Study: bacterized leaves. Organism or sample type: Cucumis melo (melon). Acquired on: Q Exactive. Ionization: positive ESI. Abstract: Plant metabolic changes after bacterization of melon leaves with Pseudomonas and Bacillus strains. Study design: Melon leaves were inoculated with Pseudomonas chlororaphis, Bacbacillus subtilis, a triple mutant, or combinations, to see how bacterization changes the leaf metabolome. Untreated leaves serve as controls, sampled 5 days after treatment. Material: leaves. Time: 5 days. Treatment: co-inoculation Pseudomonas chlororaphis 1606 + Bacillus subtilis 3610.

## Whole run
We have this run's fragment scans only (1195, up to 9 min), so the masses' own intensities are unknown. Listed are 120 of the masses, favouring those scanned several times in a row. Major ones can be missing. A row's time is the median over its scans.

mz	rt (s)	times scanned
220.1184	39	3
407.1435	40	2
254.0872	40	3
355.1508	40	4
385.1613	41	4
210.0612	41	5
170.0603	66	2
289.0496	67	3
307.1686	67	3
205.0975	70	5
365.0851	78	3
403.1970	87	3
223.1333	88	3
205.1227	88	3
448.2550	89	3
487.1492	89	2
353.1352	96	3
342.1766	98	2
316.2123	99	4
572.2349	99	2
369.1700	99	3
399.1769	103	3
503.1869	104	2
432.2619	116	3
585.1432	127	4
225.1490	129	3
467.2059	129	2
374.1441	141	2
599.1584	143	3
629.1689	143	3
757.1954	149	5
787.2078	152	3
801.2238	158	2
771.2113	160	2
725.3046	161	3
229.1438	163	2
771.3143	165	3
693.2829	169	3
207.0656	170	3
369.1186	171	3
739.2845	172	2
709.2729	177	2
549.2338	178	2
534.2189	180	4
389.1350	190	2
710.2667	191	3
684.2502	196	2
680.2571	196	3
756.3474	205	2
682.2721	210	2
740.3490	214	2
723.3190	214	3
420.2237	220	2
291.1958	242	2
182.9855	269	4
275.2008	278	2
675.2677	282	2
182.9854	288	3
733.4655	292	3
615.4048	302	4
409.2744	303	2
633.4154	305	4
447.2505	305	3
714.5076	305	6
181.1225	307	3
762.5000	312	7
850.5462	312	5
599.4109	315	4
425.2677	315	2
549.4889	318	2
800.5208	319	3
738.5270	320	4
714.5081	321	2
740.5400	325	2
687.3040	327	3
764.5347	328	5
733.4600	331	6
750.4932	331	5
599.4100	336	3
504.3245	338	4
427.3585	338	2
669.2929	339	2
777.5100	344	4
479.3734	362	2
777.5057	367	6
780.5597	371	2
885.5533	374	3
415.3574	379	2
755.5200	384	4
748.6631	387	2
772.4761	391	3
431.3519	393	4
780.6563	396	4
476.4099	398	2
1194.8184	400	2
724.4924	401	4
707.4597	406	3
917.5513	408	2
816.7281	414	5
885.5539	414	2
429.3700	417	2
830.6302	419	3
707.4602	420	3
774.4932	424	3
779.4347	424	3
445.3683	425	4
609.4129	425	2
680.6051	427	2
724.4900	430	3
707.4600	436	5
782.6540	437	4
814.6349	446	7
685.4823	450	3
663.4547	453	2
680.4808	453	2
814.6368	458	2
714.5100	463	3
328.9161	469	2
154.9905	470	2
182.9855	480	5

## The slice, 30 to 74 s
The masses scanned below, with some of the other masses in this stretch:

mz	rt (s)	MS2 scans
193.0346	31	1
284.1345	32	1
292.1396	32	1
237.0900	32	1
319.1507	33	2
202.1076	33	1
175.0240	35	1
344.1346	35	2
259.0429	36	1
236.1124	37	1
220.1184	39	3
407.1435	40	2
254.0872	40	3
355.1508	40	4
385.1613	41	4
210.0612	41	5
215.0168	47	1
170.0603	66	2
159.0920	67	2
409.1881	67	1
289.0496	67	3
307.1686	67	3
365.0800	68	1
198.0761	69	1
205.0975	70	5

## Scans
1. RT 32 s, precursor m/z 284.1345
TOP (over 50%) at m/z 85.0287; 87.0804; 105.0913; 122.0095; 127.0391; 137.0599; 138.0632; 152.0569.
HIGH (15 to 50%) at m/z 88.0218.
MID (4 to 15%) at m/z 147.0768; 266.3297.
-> Low-mass fragments fit 147.0768 C5H11N2O3+, 105.0913 C5H13O2+, 87.0804 C5H11O+.

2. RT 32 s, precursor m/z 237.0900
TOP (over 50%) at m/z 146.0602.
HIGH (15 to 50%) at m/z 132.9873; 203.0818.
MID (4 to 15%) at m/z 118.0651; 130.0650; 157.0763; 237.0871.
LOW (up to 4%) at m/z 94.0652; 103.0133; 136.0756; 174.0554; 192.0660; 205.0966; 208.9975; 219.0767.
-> Likely formula C11H12N2O4 ([M+H]+, ion C11H13N2O4+). Estimated probability 0.77.
Chance of each structure for C11H12N2O4 [M+H]+:
Formylkynurenine, NC(CC(=O)c1ccccc1NC=O)C(=O)O 0.10
other 0.90
Peak formulas, by exact mass:
118.0651 = C8H8N+ (C3H5NO4 lost)
130.0650 = C9H8N+ (C2H5NO4 lost)
146.0602 = C9H8NO+ (C2H5NO3 lost)
157.0763 = C10H9N2+ (CH4O4 lost)
237.0871 = precursor

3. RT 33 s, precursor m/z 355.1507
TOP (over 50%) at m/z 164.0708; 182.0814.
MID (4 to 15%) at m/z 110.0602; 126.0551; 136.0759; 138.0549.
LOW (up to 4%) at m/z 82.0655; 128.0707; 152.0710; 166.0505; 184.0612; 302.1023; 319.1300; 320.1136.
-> Best ion formula, uncertain: C16H23N2O7+. This ion alone may not settle the call. Estimated probability 0.77.
Peak formulas, by exact mass:
110.0602 = C6H8NO+
126.0551 = C6H8NO2+
136.0759 = C8H10NO+
138.0549 = C7H8NO2+
164.0708 = C9H10NO2+ (C7H13NO5 lost)
182.0814 = C9H12NO3+ (C7H11NO4 lost)

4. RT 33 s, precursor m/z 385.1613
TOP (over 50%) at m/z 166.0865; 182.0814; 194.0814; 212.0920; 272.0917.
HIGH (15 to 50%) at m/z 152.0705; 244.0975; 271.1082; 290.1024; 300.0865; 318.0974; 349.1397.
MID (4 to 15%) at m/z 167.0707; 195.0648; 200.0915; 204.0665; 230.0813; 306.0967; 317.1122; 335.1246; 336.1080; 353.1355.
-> Best ion formula, uncertain: C17H25N2O8+. This ion alone may not settle the call. Estimated probability 0.89.
Peak formulas, by exact mass:
152.0705 = C8H10NO2+
166.0865 = C9H12NO2+
167.0707 = C9H11O3+
182.0814 = C9H12NO3+
194.0814 = C10H12NO3+ (C7H13NO5 lost)
195.0648 = C10H11O4+ (C7H14N2O4 lost)
200.0915 = C9H14NO4+ (C8H11NO4 lost)
204.0665 = C11H10NO3+ (C6H15NO5 lost)
212.0920 = C10H14NO4+ (C7H11NO4 lost)
244.0975 = C14H14NO3+
271.1082 = C15H15N2O3+
272.0917 = C15H14NO4+
290.1024 = C15H16NO5+
300.0865 = C16H14NO5+
306.0967 = C15H16NO6+
317.1122 = C16H17N2O5+
318.0974 = C16H16NO6+
335.1246 = C16H19N2O6+
336.1080 = C16H18NO7+
349.1397 = C17H21N2O6+ (2 H2O lost)
353.1355 = C16H21N2O7+ (CH4O lost)

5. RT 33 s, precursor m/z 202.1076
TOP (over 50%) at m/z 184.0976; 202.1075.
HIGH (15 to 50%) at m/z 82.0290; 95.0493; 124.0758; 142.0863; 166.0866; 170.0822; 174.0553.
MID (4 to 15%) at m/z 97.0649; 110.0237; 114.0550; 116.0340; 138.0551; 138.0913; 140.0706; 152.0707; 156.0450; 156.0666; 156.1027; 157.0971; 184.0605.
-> Composition C9H16NO4+; not identified further. Estimated probability 1.00.
Peak formulas, by exact mass:
82.0290 = C4H4NO+ (C5H12O3 lost)
95.0493 = C6H7O+ (C3H9NO3 lost)
97.0649 = C6H9O+ (C3H7NO3 lost)
110.0237 = C5H4NO2+
114.0550 = C5H8NO2+ (C4H8O2 lost)
116.0340 = C4H6NO3+ (C5H10O lost)
124.0758 = C7H10NO+ (C2H6O3 lost)
138.0551 = C7H8NO2+
138.0913 = C8H12NO+ (CH2O2 + H2O lost)
140.0706 = C7H10NO2+ (C2H6O2 lost)
142.0863 = C7H12NO2+ (C2H4O2 lost)
152.0707 = C8H10NO2+
156.0666 = C7H10NO3+ (C2H6O lost)
156.1027 = C8H14NO2+ (CH2O2 lost)
166.0866 = C9H12NO2+ (2 H2O lost)
170.0822 = C8H12NO3+ (CH4O lost)
184.0976 = C9H14NO3+ (H2O lost)
202.1075 = precursor

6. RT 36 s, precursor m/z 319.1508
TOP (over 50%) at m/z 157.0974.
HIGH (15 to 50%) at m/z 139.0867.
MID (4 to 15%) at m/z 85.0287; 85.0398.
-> Best ion formula, uncertain: C13H23N2O7+. Estimated probability 0.64.
Peak formulas, by exact mass:
85.0287 = C4H5O2+
85.0398 = C3H5N2O+
139.0867 = C7H11N2O+ (C6H12O6 lost)
157.0974 = C7H13N2O2+ (C6H10O5 lost)

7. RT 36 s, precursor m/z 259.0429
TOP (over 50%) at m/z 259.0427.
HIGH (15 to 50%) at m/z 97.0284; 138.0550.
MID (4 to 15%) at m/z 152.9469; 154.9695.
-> Composition C8H12NaO8+; not identified further. This ion alone may not settle the call.

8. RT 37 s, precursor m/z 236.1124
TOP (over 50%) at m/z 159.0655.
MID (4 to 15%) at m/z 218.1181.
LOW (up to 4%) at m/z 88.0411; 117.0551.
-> Likely triacetin, CC(=O)OCC(COC(C)=O)OC(C)=O or a close isomer (C9H14O6, [M+NH4]+). Estimated probability 0.80.
Chance of each structure for C9H14O6 [M+NH4]+:
triacetin, CC(=O)OCC(COC(C)=O)OC(C)=O 0.45
other 0.55
Peak formulas, by exact mass:
159.0655 = C7H11O4+ (C2H7NO2 lost)

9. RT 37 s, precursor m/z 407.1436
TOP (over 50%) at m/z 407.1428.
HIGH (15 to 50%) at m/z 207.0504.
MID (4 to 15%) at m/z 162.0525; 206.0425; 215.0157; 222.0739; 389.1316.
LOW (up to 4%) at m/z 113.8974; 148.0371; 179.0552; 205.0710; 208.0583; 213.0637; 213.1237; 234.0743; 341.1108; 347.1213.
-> Neutral losses: C2H4O2 to 347.1213. Formula candidates: C17H24N2NaO8+, score 0.13.

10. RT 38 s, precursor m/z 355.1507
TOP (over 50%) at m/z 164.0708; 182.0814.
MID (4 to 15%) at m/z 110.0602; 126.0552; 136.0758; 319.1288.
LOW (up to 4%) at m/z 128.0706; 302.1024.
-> Best ion formula, uncertain: C16H23N2O7+. This ion alone may not settle the call. Estimated probability 0.78.
Peak formulas, by exact mass:
110.0602 = C6H8NO+
126.0552 = C6H8NO2+
136.0758 = C8H10NO+
164.0708 = C9H10NO2+ (C7H13NO5 lost)
182.0814 = C9H12NO3+ (C7H11NO4 lost)
319.1288 = C16H19N2O5+ (2 H2O lost)

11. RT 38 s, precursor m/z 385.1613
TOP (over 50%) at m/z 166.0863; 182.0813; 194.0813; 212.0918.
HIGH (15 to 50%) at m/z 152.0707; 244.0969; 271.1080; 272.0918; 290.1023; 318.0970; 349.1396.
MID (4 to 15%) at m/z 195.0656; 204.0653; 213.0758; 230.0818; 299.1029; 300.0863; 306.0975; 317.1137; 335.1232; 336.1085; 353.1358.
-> Best ion formula, uncertain: C17H25N2O8+. This ion alone may not settle the call. Estimated probability 0.90.
Peak formulas, by exact mass:
152.0707 = C8H10NO2+
166.0863 = C9H12NO2+
182.0813 = C9H12NO3+
194.0813 = C10H12NO3+ (C7H13NO5 lost)
195.0656 = C10H11O4+ (C7H14N2O4 lost)
204.0653 = C11H10NO3+ (C6H15NO5 lost)
212.0918 = C10H14NO4+ (C7H11NO4 lost)
213.0758 = C10H13O5+ (C7H12N2O3 lost)
244.0969 = C14H14NO3+
271.1080 = C15H15N2O3+
272.0918 = C15H14NO4+
290.1023 = C15H16NO5+
299.1029 = C16H15N2O4+
300.0863 = C16H14NO5+
306.0975 = C15H16NO6+
317.1137 = C16H17N2O5+
318.0970 = C16H16NO6+
335.1232 = C16H19N2O6+
336.1085 = C16H18NO7+
349.1396 = C17H21N2O6+ (2 H2O lost)
353.1358 = C16H21N2O7+ (CH4O lost)

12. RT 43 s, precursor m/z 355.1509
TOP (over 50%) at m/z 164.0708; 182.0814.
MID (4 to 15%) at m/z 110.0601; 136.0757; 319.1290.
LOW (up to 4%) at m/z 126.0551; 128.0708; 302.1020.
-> Best ion formula, uncertain: C16H23N2O7+. This ion alone may not settle the call. Estimated probability 0.71.
Peak formulas, by exact mass:
110.0601 = C6H8NO+
136.0757 = C8H10NO+
164.0708 = C9H10NO2+ (C7H13NO5 lost)
182.0814 = C9H12NO3+ (C7H11NO4 lost)
319.1290 = C16H19N2O5+ (2 H2O lost)

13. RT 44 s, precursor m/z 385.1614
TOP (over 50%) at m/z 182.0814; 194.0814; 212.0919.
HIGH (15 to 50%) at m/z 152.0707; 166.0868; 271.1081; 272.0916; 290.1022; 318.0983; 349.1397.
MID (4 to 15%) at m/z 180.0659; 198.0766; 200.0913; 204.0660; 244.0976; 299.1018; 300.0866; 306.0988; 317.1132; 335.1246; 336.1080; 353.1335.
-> Neutral losses: 2 H2O to 349.1397, C8H13NO5 to 182.0814. Formula candidates: C17H25N2O8+, score 0.87. Top candidate: [M+H]+ of C17H24N2O8. If C17H25N2O8+: peaks explained: 353.1335 C16H21N2O7+, 349.1397 C17H21N2O6+, 336.1080 C16H18NO7+, 335.1246 C16H19N2O6+, 318.0983 C16H16NO6+, 317.1132 C16H17N2O5+, 306.0988 C15H16NO6+, 300.0866 C16H14NO5+, 299.1018 C16H15N2O4+, 290.1022 C15H16NO5+, 272.0916 C15H14NO4+, 271.1081 C15H15N2O3+, 244.0976 C14H14NO3+, 212.0919 C10H14NO4+, 204.0660 C11H10NO3+, 200.0913 C9H14NO4+, 198.0766 C9H12NO4+, 194.0814 C10H12NO3+, 182.0814 C9H12NO3+, 180.0659 C9H10NO3+, 166.0868 C9H12NO2+, 152.0707 C8H10NO2+.

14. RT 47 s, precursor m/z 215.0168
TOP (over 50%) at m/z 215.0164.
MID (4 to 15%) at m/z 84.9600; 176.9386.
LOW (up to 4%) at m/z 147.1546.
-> Likely inorganic or metal-containing ion. A better scan would help confirm this. Estimated probability 0.78.

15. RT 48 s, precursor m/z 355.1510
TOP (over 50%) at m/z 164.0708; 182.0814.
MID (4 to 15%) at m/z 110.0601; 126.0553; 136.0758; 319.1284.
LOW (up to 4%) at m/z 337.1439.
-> Best ion formula, uncertain: C16H23N2O7+. This ion alone may not settle the call. Estimated probability 0.55.
Peak formulas, by exact mass:
110.0601 = C6H8NO+
126.0553 = C6H8NO2+
136.0758 = C8H10NO+
164.0708 = C9H10NO2+ (C7H13NO5 lost)
182.0814 = C9H12NO3+ (C7H11NO4 lost)
319.1284 = C16H19N2O5+ (2 H2O lost)

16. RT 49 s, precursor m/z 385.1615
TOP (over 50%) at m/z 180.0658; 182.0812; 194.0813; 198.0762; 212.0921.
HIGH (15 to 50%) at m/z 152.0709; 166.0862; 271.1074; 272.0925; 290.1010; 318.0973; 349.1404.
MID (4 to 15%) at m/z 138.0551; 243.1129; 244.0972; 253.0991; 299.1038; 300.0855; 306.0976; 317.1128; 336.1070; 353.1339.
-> Neutral losses: 2 H2O to 349.1404, C8H13NO5 to 182.0812. Formula candidates: C17H25N2O8+, score 0.53. If C17H25N2O8+: assigned ions: 353.1339 C16H21N2O7+, 349.1404 C17H21N2O6+, 336.1070 C16H18NO7+, 318.0973 C16H16NO6+, 317.1128 C16H17N2O5+, 306.0976 C15H16NO6+, 299.1038 C16H15N2O4+, 272.0925 C15H14NO4+, 271.1074 C15H15N2O3+, 244.0972 C14H14NO3+, 243.1129 C14H15N2O2+, 212.0921 C10H14NO4+, 198.0762 C9H12NO4+, 194.0813 C10H12NO3+, 182.0812 C9H12NO3+, 180.0658 C9H10NO3+, 166.0862 C9H12NO2+, 152.0709 C8H10NO2+, 138.0551 C7H8NO2+.

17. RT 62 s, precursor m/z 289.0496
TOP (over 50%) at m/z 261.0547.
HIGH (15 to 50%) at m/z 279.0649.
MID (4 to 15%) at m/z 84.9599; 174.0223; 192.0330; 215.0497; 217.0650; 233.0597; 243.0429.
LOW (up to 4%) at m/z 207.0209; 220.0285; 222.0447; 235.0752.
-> Neutral losses: CO to 261.0547, C2H2O3 to 215.0497.

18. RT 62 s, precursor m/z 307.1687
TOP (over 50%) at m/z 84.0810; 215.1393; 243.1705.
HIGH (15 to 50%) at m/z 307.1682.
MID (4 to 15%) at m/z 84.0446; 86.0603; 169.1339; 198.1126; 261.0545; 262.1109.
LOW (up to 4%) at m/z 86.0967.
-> Formula candidates: C13H27N2O4S+, score 0.78. Top candidate: [M+H]+ of C13H26N2O4S. If C13H27N2O4S+: assigned ions: 262.1109 C11H20NO4S+, 243.1705 C12H23N2O3+, 215.1393 C10H19N2O3+, 198.1126 C10H16NO3+, 169.1339 C9H17N2O+, 86.0603 C4H8NO+, 84.0810 C5H10N+, 84.0446 C4H6NO+.

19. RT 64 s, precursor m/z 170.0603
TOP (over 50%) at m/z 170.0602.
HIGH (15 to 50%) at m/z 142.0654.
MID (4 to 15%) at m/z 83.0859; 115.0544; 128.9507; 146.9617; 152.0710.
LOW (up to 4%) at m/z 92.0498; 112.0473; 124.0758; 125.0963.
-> Composition C11H8NO+; not identified further.

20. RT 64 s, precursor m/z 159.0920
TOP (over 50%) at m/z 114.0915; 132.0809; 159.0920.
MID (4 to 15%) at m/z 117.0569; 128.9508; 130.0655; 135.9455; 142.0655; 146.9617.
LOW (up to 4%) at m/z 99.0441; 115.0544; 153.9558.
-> Composition C10H11N2+; not identified further. Estimated probability 1.00.
Peak formulas, by exact mass:
130.0655 = C9H8N+ (CH3N lost)
132.0809 = C9H10N+ (HCN lost)
142.0655 = C10H8N+ (NH3 lost)
159.0920 = precursor

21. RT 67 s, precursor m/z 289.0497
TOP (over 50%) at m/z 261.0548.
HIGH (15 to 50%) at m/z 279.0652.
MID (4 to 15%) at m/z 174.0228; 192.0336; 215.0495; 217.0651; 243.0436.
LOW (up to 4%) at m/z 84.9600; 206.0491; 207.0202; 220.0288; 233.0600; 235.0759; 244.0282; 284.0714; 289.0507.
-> Neutral losses: CO to 261.0548, C2H2O3 to 215.0495.

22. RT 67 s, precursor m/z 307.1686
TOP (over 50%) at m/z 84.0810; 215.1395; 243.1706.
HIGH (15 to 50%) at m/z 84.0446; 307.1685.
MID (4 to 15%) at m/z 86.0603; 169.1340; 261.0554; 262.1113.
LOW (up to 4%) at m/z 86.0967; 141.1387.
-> Formula candidates: C13H27N2O4S+, score 0.73. Top candidate: [M+H]+ of C13H26N2O4S. If C13H27N2O4S+: assigned product ions: 262.1113 C11H20NO4S+, 243.1706 C12H23N2O3+, 215.1395 C10H19N2O3+, 169.1340 C9H17N2O+, 86.0603 C4H8NO+, 84.0810 C5H10N+, 84.0446 C4H6NO+.

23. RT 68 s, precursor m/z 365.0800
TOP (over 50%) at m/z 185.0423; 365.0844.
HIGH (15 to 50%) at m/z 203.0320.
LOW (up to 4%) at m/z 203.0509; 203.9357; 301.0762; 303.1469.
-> Formula candidates: C10H18N2NaO11+, score 0.09.

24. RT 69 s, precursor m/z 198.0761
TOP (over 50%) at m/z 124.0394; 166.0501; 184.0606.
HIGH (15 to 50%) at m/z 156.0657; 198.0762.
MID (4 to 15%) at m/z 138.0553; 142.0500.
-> Composition C9H12NO4+; not identified further. Estimated probability 1.00.
Peak formulas, by exact mass:
124.0394 = C6H6NO2+ (C3H6O2 lost)
138.0553 = C7H8NO2+ (C2H4O2 lost)
142.0500 = C6H8NO3+ (C3H4O lost)
156.0657 = C7H10NO3+ (C2H2O lost)
166.0501 = C8H8NO3+ (CH4O lost)
184.0606 = C8H10NO4+ (CH2 lost)
198.0762 = precursor

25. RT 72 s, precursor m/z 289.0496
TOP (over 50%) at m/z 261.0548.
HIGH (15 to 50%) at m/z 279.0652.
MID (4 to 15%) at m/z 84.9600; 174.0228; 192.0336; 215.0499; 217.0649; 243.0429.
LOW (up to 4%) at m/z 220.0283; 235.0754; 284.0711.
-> Neutral losses: CO to 261.0548, C2H2O3 to 215.0499.

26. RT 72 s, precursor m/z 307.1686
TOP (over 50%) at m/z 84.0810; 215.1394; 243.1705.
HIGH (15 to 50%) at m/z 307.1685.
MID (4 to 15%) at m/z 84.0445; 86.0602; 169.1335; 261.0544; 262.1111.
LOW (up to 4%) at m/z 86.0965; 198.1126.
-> Formula candidates: C13H27N2O4S+, score 0.71. Top candidate: [M+H]+ of C13H26N2O4S. If C13H27N2O4S+: peaks explained: 262.1111 C11H20NO4S+, 243.1705 C12H23N2O3+, 215.1394 C10H19N2O3+, 169.1335 C9H17N2O+, 86.0602 C4H8NO+, 84.0810 C5H10N+, 84.0445 C4H6NO+.

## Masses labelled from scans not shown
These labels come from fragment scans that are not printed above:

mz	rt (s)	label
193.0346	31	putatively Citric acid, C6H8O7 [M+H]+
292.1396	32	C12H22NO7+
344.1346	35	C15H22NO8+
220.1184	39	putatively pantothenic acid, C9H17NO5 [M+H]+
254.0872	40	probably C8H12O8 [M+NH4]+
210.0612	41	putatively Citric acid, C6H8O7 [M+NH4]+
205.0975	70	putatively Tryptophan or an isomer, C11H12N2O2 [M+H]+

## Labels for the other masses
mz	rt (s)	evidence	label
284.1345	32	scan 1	unlabelled
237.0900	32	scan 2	probably C11H12N2O4 [M+H]+
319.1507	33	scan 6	tentatively C13H23N2O7+
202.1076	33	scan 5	C9H16NO4+
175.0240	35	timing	probably [M+H-H2O]+ of the molecule that gives 193.0346 (putatively Citric acid)
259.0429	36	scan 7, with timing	probably [M+Na]+ of the molecule that gives 254.0872 (C8H12O8)
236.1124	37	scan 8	likely triacetin or an isomer, C9H14O6 [M+NH4]+
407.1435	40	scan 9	unlabelled
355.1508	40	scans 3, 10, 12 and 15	tentatively C16H23N2O7+
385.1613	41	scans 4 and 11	tentatively C17H25N2O8+
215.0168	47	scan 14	probably an inorganic or metal-containing ion
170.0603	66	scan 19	probably C11H8NO+
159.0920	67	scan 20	C10H11N2+
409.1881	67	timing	probably [2M+H]+ of the molecule that gives 205.0975 (putatively Tryptophan or an isomer)
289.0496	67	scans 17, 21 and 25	unlabelled
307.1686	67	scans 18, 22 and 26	unlabelled
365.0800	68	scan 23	unlabelled
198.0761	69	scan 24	C9H12NO4+

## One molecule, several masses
- At 31 s, 2 masses probably come from one molecule, putatively Citric acid (C6H8O7): 193.0346 [M+H]+ and 175.0240 [M+H-H2O]+.
- At 40 s, 2 masses probably come from one molecule, C8H12O8: 254.0872 [M+NH4]+ and 259.0429 [M+Na]+.
- At 70 s, 2 masses probably come from one molecule, putatively Tryptophan or an isomer (C11H12N2O2): 205.0975 [M+H]+ and 409.1881 [2M+H]+.